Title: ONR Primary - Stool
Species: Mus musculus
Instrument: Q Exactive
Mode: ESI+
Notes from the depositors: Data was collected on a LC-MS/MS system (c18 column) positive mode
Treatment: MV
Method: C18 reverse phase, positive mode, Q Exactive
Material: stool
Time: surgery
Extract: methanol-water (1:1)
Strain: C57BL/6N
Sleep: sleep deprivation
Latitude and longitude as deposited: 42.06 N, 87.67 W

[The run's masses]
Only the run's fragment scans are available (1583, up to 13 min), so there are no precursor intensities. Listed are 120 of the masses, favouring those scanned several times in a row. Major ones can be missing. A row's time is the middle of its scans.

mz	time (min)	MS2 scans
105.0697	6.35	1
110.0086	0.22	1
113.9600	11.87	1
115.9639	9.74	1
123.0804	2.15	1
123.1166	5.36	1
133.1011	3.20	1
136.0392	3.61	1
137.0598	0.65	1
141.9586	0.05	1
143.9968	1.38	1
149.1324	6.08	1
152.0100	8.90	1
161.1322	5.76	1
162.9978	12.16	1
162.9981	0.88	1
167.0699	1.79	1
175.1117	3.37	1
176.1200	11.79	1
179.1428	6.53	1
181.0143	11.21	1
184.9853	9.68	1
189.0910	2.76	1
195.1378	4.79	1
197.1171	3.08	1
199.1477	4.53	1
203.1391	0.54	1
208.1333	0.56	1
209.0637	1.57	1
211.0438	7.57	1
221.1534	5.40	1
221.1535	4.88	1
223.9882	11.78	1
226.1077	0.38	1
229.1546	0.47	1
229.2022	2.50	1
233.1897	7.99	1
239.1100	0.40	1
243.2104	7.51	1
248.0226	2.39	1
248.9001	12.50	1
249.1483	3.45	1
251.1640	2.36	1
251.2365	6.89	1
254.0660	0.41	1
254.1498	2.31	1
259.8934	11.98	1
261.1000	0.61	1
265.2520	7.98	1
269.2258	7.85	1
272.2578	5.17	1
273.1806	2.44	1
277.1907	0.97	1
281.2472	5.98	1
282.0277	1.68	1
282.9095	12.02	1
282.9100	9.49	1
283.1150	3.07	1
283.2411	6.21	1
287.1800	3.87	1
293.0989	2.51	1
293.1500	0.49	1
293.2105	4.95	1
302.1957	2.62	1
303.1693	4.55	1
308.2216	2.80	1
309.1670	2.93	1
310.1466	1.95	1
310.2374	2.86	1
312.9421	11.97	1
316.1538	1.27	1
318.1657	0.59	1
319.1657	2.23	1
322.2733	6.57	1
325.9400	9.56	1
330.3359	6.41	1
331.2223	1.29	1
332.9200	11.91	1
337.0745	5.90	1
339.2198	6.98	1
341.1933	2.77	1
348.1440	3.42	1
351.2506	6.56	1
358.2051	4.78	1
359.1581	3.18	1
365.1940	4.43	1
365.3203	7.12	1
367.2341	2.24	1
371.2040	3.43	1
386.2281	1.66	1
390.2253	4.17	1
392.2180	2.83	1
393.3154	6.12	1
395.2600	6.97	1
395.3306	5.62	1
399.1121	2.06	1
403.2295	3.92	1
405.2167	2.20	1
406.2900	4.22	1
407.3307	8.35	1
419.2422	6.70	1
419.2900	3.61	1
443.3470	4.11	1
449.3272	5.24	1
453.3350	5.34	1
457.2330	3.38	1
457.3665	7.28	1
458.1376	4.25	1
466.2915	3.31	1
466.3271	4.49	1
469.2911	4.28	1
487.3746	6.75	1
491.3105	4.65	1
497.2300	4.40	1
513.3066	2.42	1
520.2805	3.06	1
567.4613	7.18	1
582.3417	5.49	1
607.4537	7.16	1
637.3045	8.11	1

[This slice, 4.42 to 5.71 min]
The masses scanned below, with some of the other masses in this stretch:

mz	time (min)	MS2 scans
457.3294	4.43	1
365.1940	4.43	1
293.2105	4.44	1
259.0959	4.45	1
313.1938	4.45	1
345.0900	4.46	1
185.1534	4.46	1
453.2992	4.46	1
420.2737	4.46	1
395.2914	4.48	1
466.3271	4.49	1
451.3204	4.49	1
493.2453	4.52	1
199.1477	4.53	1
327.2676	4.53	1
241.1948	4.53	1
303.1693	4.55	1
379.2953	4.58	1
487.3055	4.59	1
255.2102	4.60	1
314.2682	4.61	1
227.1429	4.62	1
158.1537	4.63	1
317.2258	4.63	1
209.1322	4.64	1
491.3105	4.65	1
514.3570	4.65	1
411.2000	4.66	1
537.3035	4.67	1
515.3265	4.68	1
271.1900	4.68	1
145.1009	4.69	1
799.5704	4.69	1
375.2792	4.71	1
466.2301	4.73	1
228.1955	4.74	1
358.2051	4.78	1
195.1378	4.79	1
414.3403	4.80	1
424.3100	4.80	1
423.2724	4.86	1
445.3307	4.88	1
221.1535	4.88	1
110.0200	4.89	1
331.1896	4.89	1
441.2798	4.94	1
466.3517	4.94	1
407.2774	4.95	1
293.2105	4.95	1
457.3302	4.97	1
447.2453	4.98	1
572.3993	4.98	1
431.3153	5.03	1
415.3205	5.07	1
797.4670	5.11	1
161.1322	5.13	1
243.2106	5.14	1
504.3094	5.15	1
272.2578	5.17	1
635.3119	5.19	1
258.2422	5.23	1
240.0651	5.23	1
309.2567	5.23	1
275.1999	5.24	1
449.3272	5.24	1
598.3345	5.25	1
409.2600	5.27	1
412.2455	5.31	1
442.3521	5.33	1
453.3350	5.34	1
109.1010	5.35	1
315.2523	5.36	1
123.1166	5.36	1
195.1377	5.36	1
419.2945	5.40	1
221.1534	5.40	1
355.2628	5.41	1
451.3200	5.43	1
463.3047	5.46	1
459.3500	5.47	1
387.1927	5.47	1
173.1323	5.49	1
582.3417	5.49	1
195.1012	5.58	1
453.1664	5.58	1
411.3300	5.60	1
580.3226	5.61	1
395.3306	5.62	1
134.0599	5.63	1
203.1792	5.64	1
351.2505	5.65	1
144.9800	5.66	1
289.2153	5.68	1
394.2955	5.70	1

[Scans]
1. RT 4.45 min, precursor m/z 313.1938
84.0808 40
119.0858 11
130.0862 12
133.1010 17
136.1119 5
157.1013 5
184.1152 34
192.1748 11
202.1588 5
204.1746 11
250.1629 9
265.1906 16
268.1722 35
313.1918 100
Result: Ranked ion formulas (unconfirmed): C16H29N2O2S+, score 0.64. The first would be C16H28N2O2S as [M+H]+. Under C16H29N2O2S+: assigned ions: 268.1722 C15H26NOS+, 265.1906 C15H25N2O2+, 250.1629 C15H24NS+, 204.1746 C14H22N+, 202.1588 C14H20N+, 192.1748 C13H22N+, 184.1152 C10H18NS+, 157.1013 C12H13+, 136.1119 C9H14N+, 133.1010 C10H13+, 130.0862 C6H12NO2+, 119.0858 C9H11+, 84.0808 C5H10N+. Losses from the precursor: CH3NO to 268.1722, CH4S to 265.1906.

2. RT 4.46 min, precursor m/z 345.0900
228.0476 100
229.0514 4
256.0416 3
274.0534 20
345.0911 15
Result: C17H17N2O4S+; most likely C17H16N2O4S as [M+H]+. No structure assigned. This scan alone may not settle the call. (p = 0.75).
Annotated peaks:
- 228.0476 = C13H10NOS+
- 274.0534 = C14H12NO3S+ (loss of C3H5NO)
- 345.0911 = C17H17N2O4S+ (precursor)

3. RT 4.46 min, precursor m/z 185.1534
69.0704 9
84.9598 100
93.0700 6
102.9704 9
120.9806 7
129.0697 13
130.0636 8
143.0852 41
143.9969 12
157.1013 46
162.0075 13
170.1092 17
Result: C11H21O2+; most likely C11H20O2 as [M+H]+. No structure assigned. Some main peaks are unassigned, so the spectrum may be mixed.

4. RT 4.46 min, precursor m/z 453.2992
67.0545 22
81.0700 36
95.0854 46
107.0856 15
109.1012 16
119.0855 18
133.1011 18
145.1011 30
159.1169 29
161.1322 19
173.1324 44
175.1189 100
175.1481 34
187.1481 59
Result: Ion formula C29H41O4+; adduct and structure open. This ion alone may not settle the call. (p = 0.97).
Annotated peaks:
- 67.0545 = C5H7+
- 81.0700 = C6H9+
- 95.0854 = C7H11+
- 107.0856 = C8H11+
- 109.1012 = C8H13+
- 119.0855 = C9H11+
- 133.1011 = C10H13+
- 145.1011 = C11H13+
- 159.1169 = C12H15+
- 161.1322 = C12H17+
- 173.1324 = C13H17+
- 175.1481 = C13H19+
- 187.1481 = C14H19+

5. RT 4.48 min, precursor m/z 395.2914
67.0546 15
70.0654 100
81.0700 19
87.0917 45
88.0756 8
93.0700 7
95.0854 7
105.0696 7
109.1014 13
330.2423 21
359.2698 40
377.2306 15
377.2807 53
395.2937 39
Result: C22H39N2O4+; most likely C22H38N2O4 as [M+H]+. No structure assigned. (p = 0.82).
Annotated peaks:
- 67.0546 = C5H7+
- 70.0654 = C4H8N+
- 81.0700 = C6H9+
- 87.0917 = C4H11N2+
- 88.0756 = C4H10NO+
- 93.0700 = C7H9+
- 95.0854 = C7H11+
- 105.0696 = C8H9+
- 109.1014 = C8H13+
- 330.2423 = C21H32NO2+
- 359.2698 = C22H35N2O2+ (loss of 2 H2O)
- 377.2807 = C22H37N2O3+ (loss of H2O)
- 395.2937 = C22H39N2O4+ (precursor)

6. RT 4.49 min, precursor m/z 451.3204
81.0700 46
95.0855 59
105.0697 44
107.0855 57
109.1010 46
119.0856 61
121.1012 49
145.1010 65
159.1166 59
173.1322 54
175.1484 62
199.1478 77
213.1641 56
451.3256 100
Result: Low-mass fragments fit 173.1322 C13H17+, 159.1166 C12H15+, 145.1010 C11H13+, 121.1012 C9H13+, 119.0856 C9H11+, 109.1010 C8H13+, 107.0855 C8H11+, 105.0697 C8H9+, 95.0855 C7H11+, 81.0700 C6H9+.

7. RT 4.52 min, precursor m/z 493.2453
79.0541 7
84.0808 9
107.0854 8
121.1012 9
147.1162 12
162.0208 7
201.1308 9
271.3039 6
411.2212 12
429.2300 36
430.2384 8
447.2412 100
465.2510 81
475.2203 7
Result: Ranked ion formulas (unconfirmed): C25H38N2O6P+, score 0.13. Losses from the precursor: CO to 465.2510, CH2O2 to 447.2412, CH2O2 + H2O to 429.2300. Low-mass fragments fit 147.1162 C11H15+, 121.1012 C9H13+, 107.0854 C8H11+, 84.0808 C5H10N+, 79.0541 C6H7+.

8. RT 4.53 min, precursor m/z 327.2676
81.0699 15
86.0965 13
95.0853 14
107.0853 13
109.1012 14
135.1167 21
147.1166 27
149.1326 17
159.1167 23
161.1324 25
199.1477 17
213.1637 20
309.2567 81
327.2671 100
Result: Losses from the precursor: H2O to 309.2567. Low-mass fragments fit 161.1324 C12H17+, 159.1167 C12H15+, 149.1326 C11H17+, 147.1166 C11H15+, 135.1167 C10H15+, 109.1012 C8H13+, 107.0853 C8H11+, 95.0853 C7H11+, 86.0965 C5H12N+, 81.0699 C6H9+. Often a marker: 86.0965 (leucine or isoleucine immonium); isomers are possible.

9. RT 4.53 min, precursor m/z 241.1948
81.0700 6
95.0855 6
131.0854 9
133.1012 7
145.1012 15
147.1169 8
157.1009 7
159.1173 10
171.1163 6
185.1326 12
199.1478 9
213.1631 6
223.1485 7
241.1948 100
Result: C18H25+; most likely C18H28O2 as [M+H-2H2O]+. No structure assigned. (p = 0.81).
Annotated peaks:
- 81.0700 = C6H9+
- 95.0855 = C7H11+
- 131.0854 = C10H11+
- 133.1012 = C10H13+
- 145.1012 = C11H13+ (loss of C7H12)
- 147.1169 = C11H15+ (loss of C7H10)
- 157.1009 = C12H13+ (loss of C6H12)
- 159.1173 = C12H15+ (loss of C6H10)
- 171.1163 = C13H15+ (loss of C5H10)
- 185.1326 = C14H17+ (loss of C4H8)
- 199.1478 = C15H19+ (loss of C3H6)
- 213.1631 = C16H21+ (loss of C2H4)
- 241.1948 = C18H25+ (precursor)
Ranked candidates:
- 19 norandrosterone, CC12CCC3C4CCC(O)CC4CCC3C1CCC2=O as [M+H-2H2O]+: 0.26
- CC1=C2CCC3C4=C(CCC3C2CC1)CC(O)CC4 as [M+H-H2O]+: 0.08
- CC12CCC3C4=C(CCCC4)CCC3C1CCC2=O as [M+H-H2O]+: 0.03
- none of these: 0.63

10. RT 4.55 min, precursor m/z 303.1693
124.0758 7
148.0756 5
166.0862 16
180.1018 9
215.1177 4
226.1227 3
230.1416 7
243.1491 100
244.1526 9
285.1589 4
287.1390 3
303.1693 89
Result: Tentatively CCC1=C(C)C(=O)NC1=Cc1[nH]c(C)c(CCC(=O)O)c1C or a related isomer (C17H22N2O3, [M+H]+). (p = 0.52). Likely class: Tetrapyrroles and derivatives.
Annotated peaks:
- 124.0758 = C7H10NO+
- 148.0756 = C9H10NO+
- 166.0862 = C9H12NO2+
- 180.1018 = C10H14NO2+
- 243.1491 = C15H19N2O+ (loss of C2H4O2)
- 285.1589 = C17H21N2O2+ (loss of H2O)
- 303.1693 = C17H23N2O3+ (precursor)
Ranked candidates for C17H22N2O3 [M+H]+:
- CCC1=C(C)C(=O)NC1=Cc1[nH]c(C)c(CCC(=O)O)c1C: 0.29
- CCC1=C(CC)C(=Cc2[nH]cc(CCC(=O)O)c2C)NC1=O: 0.05
- CCC1=C(C)C(=O)NC1=Cc1cc(C)c(CCCC(=O)O)[nH]1: 0.04
- none of these: 0.62

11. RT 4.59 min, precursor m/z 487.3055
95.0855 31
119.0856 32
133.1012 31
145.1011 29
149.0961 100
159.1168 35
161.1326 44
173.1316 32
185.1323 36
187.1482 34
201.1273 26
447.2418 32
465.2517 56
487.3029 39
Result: Ion formula C29H43O6+; adduct and structure open. This scan alone may not settle the call. (p = 0.97).
Annotated peaks:
- 95.0855 = C7H11+
- 119.0856 = C9H11+
- 133.1012 = C10H13+
- 145.1011 = C11H13+
- 149.0961 = C10H13O+
- 159.1168 = C12H15+
- 161.1326 = C12H17+
- 173.1316 = C13H17+
- 185.1323 = C14H17+
- 187.1482 = C14H19+
- 201.1273 = C14H17O+
- 487.3029 = C29H43O6+ (precursor)

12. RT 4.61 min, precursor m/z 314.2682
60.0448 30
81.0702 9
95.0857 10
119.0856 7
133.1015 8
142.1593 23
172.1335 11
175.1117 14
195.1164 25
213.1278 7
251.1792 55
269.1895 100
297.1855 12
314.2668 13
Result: Ion formula C18H36NO3+; adduct and structure open. This scan alone may not settle the call. Some main peaks are unassigned, so the spectrum may be mixed.

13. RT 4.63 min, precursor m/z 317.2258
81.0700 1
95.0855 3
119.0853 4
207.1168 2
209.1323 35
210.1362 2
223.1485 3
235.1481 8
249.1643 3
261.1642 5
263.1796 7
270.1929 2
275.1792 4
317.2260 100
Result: Tentative composition C24H29+. (p = 0.52).
Annotated peaks:
- 95.0855 = C7H11+
- 119.0853 = C9H11+
- 207.1168 = C16H15+
- 209.1323 = C16H17+
- 223.1485 = C17H19+ (loss of C7H10)
- 235.1481 = C18H19+ (loss of C6H10)
- 249.1643 = C19H21+ (loss of C5H8)
- 261.1642 = C20H21+ (loss of C4H8)
- 263.1796 = C20H23+ (loss of C4H6)
- 275.1792 = C21H23+ (loss of C3H6)
- 317.2260 = C24H29+ (precursor)

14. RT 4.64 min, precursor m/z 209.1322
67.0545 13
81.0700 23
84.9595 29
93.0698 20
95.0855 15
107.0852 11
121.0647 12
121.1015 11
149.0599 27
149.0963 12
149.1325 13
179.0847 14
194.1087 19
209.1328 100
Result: Tentative composition C16H17+.

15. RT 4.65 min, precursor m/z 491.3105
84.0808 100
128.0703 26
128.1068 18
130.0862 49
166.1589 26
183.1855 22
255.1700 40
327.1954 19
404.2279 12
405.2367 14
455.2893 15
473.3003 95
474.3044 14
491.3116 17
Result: Tentative composition C27H43N2O6+. (p = 0.77).
Annotated peaks:
- 84.0808 = C5H10N+
- 128.0703 = C6H10NO2+
- 128.1068 = C7H14NO+
- 130.0862 = C6H12NO2+
- 166.1589 = C11H20N+
- 183.1855 = C11H23N2+
- 255.1700 = C13H23N2O3+
- 327.1954 = C21H27O3+
- 405.2367 = C22H33N2O5+ (loss of C5H10O)
- 455.2893 = C27H39N2O4+ (loss of 2 H2O)
- 473.3003 = C27H41N2O5+ (loss of H2O)
- 491.3116 = C27H43N2O6+ (precursor)

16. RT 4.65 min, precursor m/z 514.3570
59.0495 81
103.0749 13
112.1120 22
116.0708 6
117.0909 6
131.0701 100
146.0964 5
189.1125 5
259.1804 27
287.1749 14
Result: Tentative composition C24H52NO10+. (p = 0.82).
Annotated peaks:
- 59.0495 = C3H7O+
- 103.0749 = C5H11O2+
- 117.0909 = C6H13O2+
- 131.0701 = C6H11O3+
- 189.1125 = C9H17O4+

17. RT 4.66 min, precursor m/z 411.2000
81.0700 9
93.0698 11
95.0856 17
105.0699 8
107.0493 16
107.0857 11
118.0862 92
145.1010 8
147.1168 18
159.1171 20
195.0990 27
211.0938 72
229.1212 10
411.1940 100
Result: Low-mass fragments fit 159.1171 C12H15+, 147.1168 C11H15+, 145.1010 C11H13+, 118.0862 C5H12NO2+, 107.0857 C8H11+, 107.0493 C7H7O+, 105.0699 C8H9+, 95.0856 C7H11+, 93.0698 C7H9+, 81.0700 C6H9+.

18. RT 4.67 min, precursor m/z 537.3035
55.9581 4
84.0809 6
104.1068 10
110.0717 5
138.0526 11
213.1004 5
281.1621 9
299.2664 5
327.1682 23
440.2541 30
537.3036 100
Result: C28H42N4NaO5+; most likely C28H42N4O5 as [M+Na]+. No structure assigned. This ion alone may not settle the call. (p = 0.77).
Annotated peaks:
- 84.0809 = C5H10N+
- 104.1068 = C5H14NO+
- 110.0717 = C5H8N3+
- 138.0526 = C5H9NNaO2+
- 213.1004 = C11H14N2NaO+
- 327.1682 = C17H24N2NaO3+
- 440.2541 = C25H34N3O4+ (loss of C3H8NNaO)
- 537.3036 = C28H42N4NaO5+ (precursor)

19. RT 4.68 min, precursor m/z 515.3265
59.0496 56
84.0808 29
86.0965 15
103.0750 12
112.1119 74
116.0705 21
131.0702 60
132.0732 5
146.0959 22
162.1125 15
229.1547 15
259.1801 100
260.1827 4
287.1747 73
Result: Ranked ion formulas (unconfirmed): C33H43N2O3+, score 0.27. Low-mass fragments fit 162.1125 C7H16NO3+, 146.0959 C10H12N+, 131.0702 C6H11O3+, 116.0705 C5H10NO2+, 112.1119 C7H14N+, 86.0965 C5H12N+, 84.0808 C5H10N+, 59.0496 C3H7O+. Often a marker: 86.0965 (leucine or isoleucine immonium), 84.0808 (lysine or pipecolate immonium); isomers are possible.

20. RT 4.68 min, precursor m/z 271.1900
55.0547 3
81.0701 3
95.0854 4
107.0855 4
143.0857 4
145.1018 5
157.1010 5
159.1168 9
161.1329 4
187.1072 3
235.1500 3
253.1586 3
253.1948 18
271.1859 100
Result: Low-mass fragments fit 107.0855 C8H11+, 95.0854 C7H11+, 81.0701 C6H9+, 55.0547 C4H7+.

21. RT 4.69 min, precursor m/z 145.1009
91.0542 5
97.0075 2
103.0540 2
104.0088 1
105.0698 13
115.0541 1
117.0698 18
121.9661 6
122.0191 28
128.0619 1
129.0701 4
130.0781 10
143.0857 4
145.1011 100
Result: Ion formula C11H13+; adduct and structure open. (p = 1.00).
Annotated peaks:
- 91.0542 = C7H7+ (loss of C4H6)
- 103.0540 = C8H7+ (loss of C3H6)
- 105.0698 = C8H9+ (loss of C3H4)
- 115.0541 = C9H7+ (loss of C2H6)
- 117.0698 = C9H9+ (loss of C2H4)
- 129.0701 = C10H9+ (loss of CH4)
- 130.0781 = C10H10+•
- 145.1011 = C11H13+ (precursor)
Ranked candidates for C11H14O [M+H-H2O]+:
- 4-methyl-1,2,3,4-tetrahydronaphthalen-1-ol, CC1CCC(O)c2ccccc21: 0.07
- 1-methyl-3,4-dihydro-2H-naphthalen-1-ol, CC1(O)CCCc2ccccc21: 0.07
- 2,2-dimethyl-1,3-dihydroinden-1-ol, CC1(C)Cc2ccccc2C1O: 0.03
- none of these: 0.83

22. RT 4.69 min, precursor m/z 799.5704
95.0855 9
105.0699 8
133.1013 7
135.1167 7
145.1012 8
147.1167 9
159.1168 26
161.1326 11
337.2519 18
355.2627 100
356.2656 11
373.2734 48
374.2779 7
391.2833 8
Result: Tentative composition C48H79O9+. This ion alone may not settle the call. (p = 0.65).
Annotated peaks:
- 95.0855 = C7H11+
- 105.0699 = C8H9+
- 133.1013 = C10H13+
- 135.1167 = C10H15+
- 145.1012 = C11H13+
- 147.1167 = C11H15+
- 159.1168 = C12H15+
- 161.1326 = C12H17+
- 337.2519 = C24H33O+
- 355.2627 = C24H35O2+
- 373.2734 = C24H37O3+
- 391.2833 = C24H39O4+

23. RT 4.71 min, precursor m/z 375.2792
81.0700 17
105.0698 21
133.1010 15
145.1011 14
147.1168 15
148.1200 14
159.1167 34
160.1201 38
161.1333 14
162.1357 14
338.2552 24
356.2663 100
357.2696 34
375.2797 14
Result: Low-mass fragments fit 159.1167 C12H15+, 147.1168 C11H15+, 145.1011 C11H13+, 133.1010 C10H13+, 105.0698 C8H9+, 81.0700 C6H9+.

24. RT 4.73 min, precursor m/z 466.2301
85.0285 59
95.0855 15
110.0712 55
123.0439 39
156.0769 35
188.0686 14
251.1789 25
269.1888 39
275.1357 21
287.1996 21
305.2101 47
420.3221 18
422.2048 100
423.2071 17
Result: Low-mass fragments fit 110.0712 C5H8N3+, 95.0855 C7H11+, 85.0285 C4H5O2+. Often a marker: 110.0712 (histidine immonium); isomers are possible.

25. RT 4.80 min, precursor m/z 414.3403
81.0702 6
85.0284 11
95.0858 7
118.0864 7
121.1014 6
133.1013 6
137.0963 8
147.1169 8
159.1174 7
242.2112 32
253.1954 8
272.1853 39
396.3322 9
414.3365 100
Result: Low-mass fragments fit 159.1174 C12H15+, 147.1169 C11H15+, 137.0963 C9H13O+, 133.1013 C10H13+, 121.1014 C9H13+, 118.0864 C5H12NO2+, 95.0858 C7H11+, 85.0284 C4H5O2+, 81.0702 C6H9+.

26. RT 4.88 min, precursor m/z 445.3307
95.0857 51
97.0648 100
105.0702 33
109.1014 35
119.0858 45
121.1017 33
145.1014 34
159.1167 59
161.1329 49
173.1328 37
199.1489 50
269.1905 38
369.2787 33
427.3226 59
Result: C28H45O4+; most likely C28H44O4 as [M+H]+. No structure assigned. (p = 0.72).
Annotated peaks:
- 95.0857 = C7H11+
- 97.0648 = C6H9O+
- 105.0702 = C8H9+
- 109.1014 = C8H13+
- 119.0858 = C9H11+
- 121.1017 = C9H13+
- 145.1014 = C11H13+
- 159.1167 = C12H15+
- 161.1329 = C12H17+
- 173.1328 = C13H17+
- 199.1489 = C15H19+
- 269.1905 = C19H25O+
- 369.2787 = C25H37O2+ (loss of C3H8O2)
- 427.3226 = C28H43O3+ (loss of H2O)

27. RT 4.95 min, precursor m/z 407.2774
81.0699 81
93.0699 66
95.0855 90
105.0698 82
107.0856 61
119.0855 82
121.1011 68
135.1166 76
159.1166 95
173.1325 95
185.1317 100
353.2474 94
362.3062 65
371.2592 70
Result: Losses from the precursor: 3 H2O to 353.2474. Low-mass fragments fit 173.1325 C13H17+, 159.1166 C12H15+, 135.1166 C10H15+, 121.1011 C9H13+, 119.0855 C9H11+, 107.0856 C8H11+, 105.0698 C8H9+, 95.0855 C7H11+, 93.0699 C7H9+, 81.0699 C6H9+.

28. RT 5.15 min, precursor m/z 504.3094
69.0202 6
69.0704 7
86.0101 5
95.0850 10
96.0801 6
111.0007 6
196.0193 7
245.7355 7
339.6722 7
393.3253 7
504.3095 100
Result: C27H47NNaO4S+; most likely C27H47NO4S as [M+Na]+. No structure assigned. This ion alone may not settle the call. (p = 0.77).
Annotated peaks:
- 69.0704 = C5H9+
- 95.0850 = C7H11+
- 96.0801 = C6H10N+
- 393.3253 = C24H43NO3+•
- 504.3095 = C27H47NNaO4S+ (precursor)

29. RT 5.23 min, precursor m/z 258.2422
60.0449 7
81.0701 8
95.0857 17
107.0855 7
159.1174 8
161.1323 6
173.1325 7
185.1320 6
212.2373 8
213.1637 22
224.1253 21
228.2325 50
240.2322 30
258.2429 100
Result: C15H32NO2+; most likely C15H31NO2 as [M+H]+. No structure assigned. (p = 0.76).
Annotated peaks:
- 60.0449 = C2H6NO+
- 81.0701 = C6H9+
- 95.0857 = C7H11+
- 107.0855 = C8H11+
- 212.2373 = C14H30N+ (loss of CH2O2)
- 228.2325 = C14H30NO+ (loss of CH2O)
- 240.2322 = C15H30NO+ (loss of H2O)
- 258.2429 = C15H32NO2+ (precursor)

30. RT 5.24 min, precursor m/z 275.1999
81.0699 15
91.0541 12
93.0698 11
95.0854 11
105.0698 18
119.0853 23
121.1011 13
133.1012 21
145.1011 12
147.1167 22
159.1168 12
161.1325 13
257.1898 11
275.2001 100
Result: Losses from the precursor: H2O to 257.1898. Low-mass fragments fit 161.1325 C12H17+, 159.1168 C12H15+, 147.1167 C11H15+, 145.1011 C11H13+, 133.1012 C10H13+, 121.1011 C9H13+, 119.0853 C9H11+, 105.0698 C8H9+, 95.0854 C7H11+, 93.0698 C7H9+, 91.0541 C7H7+, 81.0699 C6H9+. Often a marker: 91.0541 (benzyl or tropylium); isomers are possible.

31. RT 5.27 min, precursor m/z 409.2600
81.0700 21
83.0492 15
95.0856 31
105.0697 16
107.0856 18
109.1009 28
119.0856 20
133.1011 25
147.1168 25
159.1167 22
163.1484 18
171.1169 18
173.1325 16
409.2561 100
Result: Ranked ion formulas (unconfirmed): C23H37O6+, score 0.34. Low-mass fragments fit 173.1325 C13H17+, 171.1169 C13H15+, 163.1484 C12H19+, 159.1167 C12H15+, 147.1168 C11H15+, 133.1011 C10H13+, 119.0856 C9H11+, 109.1009 C8H13+, 107.0856 C8H11+, 105.0697 C8H9+, 95.0856 C7H11+, 83.0492 C5H7O+, 81.0700 C6H9+.

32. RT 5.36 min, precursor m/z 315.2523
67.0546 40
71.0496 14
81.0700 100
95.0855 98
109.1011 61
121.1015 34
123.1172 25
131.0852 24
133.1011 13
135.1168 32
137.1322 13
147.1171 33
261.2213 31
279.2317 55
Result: A weak lead: FA 18:1;O2, C18H34O4, [M+H]+. (p = 0.53).
Annotated peaks:
- 67.0546 = C5H7+
- 71.0496 = C4H7O+
- 81.0700 = C6H9+
- 95.0855 = C7H11+
- 109.1011 = C8H13+
- 121.1015 = C9H13+
- 123.1172 = C9H15+
- 131.0852 = C10H11+
- 133.1011 = C10H13+
- 135.1168 = C10H15+
- 137.1322 = C10H17+
- 147.1171 = C11H15+
- 261.2213 = C18H29O+ (loss of 3 H2O)
- 279.2317 = C18H31O2+ (loss of 2 H2O)

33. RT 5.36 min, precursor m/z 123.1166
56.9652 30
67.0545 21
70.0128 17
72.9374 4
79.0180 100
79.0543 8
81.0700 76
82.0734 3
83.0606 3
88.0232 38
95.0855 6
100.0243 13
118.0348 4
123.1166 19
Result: Tentative composition C9H15+. Some main peaks are unassigned, so the spectrum may be mixed.

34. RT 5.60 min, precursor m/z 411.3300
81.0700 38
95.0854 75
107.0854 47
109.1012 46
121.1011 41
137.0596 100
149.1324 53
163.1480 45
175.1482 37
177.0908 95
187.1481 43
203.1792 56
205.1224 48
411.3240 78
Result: Ranked ion formulas (unconfirmed): C25H47O2S+, score 0.10. Low-mass fragments fit 163.1480 C12H19+, 149.1324 C11H17+, 121.1011 C9H13+, 109.1012 C8H13+, 107.0854 C8H11+, 95.0854 C7H11+, 81.0700 C6H9+.

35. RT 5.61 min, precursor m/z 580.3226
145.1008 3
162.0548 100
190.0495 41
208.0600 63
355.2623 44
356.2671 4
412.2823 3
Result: Ranked ion formulas (unconfirmed): C29H46N3O9+, score 0.12; C32H47NNaO7+, score 0.10.

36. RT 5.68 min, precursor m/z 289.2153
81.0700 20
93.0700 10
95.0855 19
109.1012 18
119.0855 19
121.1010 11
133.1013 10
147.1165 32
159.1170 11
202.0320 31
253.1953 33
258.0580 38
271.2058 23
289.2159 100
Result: Ion formula C19H29O2+; adduct and structure open. (p = 1.00). Likely class: Steroids and steroid derivatives.
Annotated peaks:
- 81.0700 = C6H9+
- 93.0700 = C7H9+
- 95.0855 = C7H11+
- 109.1012 = C8H13+
- 119.0855 = C9H11+
- 121.1010 = C9H13+
- 133.1013 = C10H13+
- 147.1165 = C11H15+
- 159.1170 = C12H15+
- 253.1953 = C19H25+ (loss of 2 H2O)
- 271.2058 = C19H27O+ (loss of H2O)
- 289.2159 = C19H29O2+ (precursor)

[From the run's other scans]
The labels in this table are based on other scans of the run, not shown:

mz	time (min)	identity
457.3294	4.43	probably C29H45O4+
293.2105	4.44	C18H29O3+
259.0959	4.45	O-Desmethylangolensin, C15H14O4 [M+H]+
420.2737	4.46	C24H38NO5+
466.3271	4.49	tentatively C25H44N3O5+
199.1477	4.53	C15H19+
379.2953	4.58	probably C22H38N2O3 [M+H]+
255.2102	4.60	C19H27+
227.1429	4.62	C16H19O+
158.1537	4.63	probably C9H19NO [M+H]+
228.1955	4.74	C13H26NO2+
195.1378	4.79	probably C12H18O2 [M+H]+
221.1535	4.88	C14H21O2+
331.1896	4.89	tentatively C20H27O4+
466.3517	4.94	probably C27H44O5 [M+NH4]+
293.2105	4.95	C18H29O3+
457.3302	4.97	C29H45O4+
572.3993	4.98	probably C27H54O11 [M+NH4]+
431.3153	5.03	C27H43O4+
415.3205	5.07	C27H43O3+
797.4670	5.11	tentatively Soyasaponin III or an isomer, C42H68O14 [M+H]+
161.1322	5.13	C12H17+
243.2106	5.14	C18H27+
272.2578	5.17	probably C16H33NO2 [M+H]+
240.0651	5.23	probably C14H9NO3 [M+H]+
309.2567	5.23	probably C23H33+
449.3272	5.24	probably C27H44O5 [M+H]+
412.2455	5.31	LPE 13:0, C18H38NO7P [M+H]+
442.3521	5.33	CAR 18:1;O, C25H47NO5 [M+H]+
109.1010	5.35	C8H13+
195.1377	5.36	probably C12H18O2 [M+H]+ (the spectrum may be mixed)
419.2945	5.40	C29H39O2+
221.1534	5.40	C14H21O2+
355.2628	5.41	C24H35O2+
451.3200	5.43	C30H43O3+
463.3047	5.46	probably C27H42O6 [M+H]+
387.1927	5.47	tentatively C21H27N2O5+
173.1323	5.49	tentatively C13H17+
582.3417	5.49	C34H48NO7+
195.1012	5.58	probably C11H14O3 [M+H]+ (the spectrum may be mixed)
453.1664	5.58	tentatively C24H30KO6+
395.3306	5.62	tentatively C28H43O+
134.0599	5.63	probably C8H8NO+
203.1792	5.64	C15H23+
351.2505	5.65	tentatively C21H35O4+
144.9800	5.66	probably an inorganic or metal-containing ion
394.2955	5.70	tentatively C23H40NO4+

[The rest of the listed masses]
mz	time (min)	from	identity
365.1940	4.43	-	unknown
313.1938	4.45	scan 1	unknown
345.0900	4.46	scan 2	probably C17H16N2O4S [M+H]+
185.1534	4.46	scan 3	probably C11H20O2 [M+H]+ (the spectrum may be mixed)
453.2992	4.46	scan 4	probably C29H41O4+
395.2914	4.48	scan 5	probably C22H38N2O4 [M+H]+
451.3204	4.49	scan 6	unknown
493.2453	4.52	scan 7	unknown
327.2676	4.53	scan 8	unknown
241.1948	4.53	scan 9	probably C18H28O2 [M+H-2H2O]+
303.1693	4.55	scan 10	tentatively CCC1=C(C)C(=O)NC1=Cc1[nH]c(C)c(CCC(=O)O)c1C or an isomer, C17H22N2O3 [M+H]+
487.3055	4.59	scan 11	probably C29H43O6+
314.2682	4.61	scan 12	probably C18H36NO3+ (the spectrum may be mixed)
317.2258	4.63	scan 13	tentatively C24H29+
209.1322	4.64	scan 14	tentatively C16H17+
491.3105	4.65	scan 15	tentatively C27H43N2O6+
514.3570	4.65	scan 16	tentatively C24H52NO10+
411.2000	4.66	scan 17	unknown
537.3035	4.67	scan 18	probably C28H42N4O5 [M+Na]+
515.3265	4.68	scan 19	unknown
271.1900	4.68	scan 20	unknown
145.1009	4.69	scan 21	C11H13+
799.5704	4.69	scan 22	tentatively C48H79O9+
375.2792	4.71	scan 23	unknown
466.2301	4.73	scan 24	unknown
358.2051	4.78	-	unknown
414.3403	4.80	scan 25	unknown
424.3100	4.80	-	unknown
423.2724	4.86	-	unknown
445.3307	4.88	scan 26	probably C28H44O4 [M+H]+
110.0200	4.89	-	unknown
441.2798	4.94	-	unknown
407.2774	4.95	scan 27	unknown
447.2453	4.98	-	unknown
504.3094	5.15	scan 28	probably C27H47NO4S [M+Na]+
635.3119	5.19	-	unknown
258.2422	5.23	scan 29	probably C15H31NO2 [M+H]+
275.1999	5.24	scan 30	unknown
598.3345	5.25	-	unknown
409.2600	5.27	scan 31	unknown
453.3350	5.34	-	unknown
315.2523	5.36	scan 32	tentatively FA 18:1;O2, C18H34O4 [M+H]+
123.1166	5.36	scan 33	tentatively C9H15+ (the spectrum may be mixed)
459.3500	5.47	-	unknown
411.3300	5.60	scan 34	unknown
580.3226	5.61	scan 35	unknown
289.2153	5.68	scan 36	C19H29O2+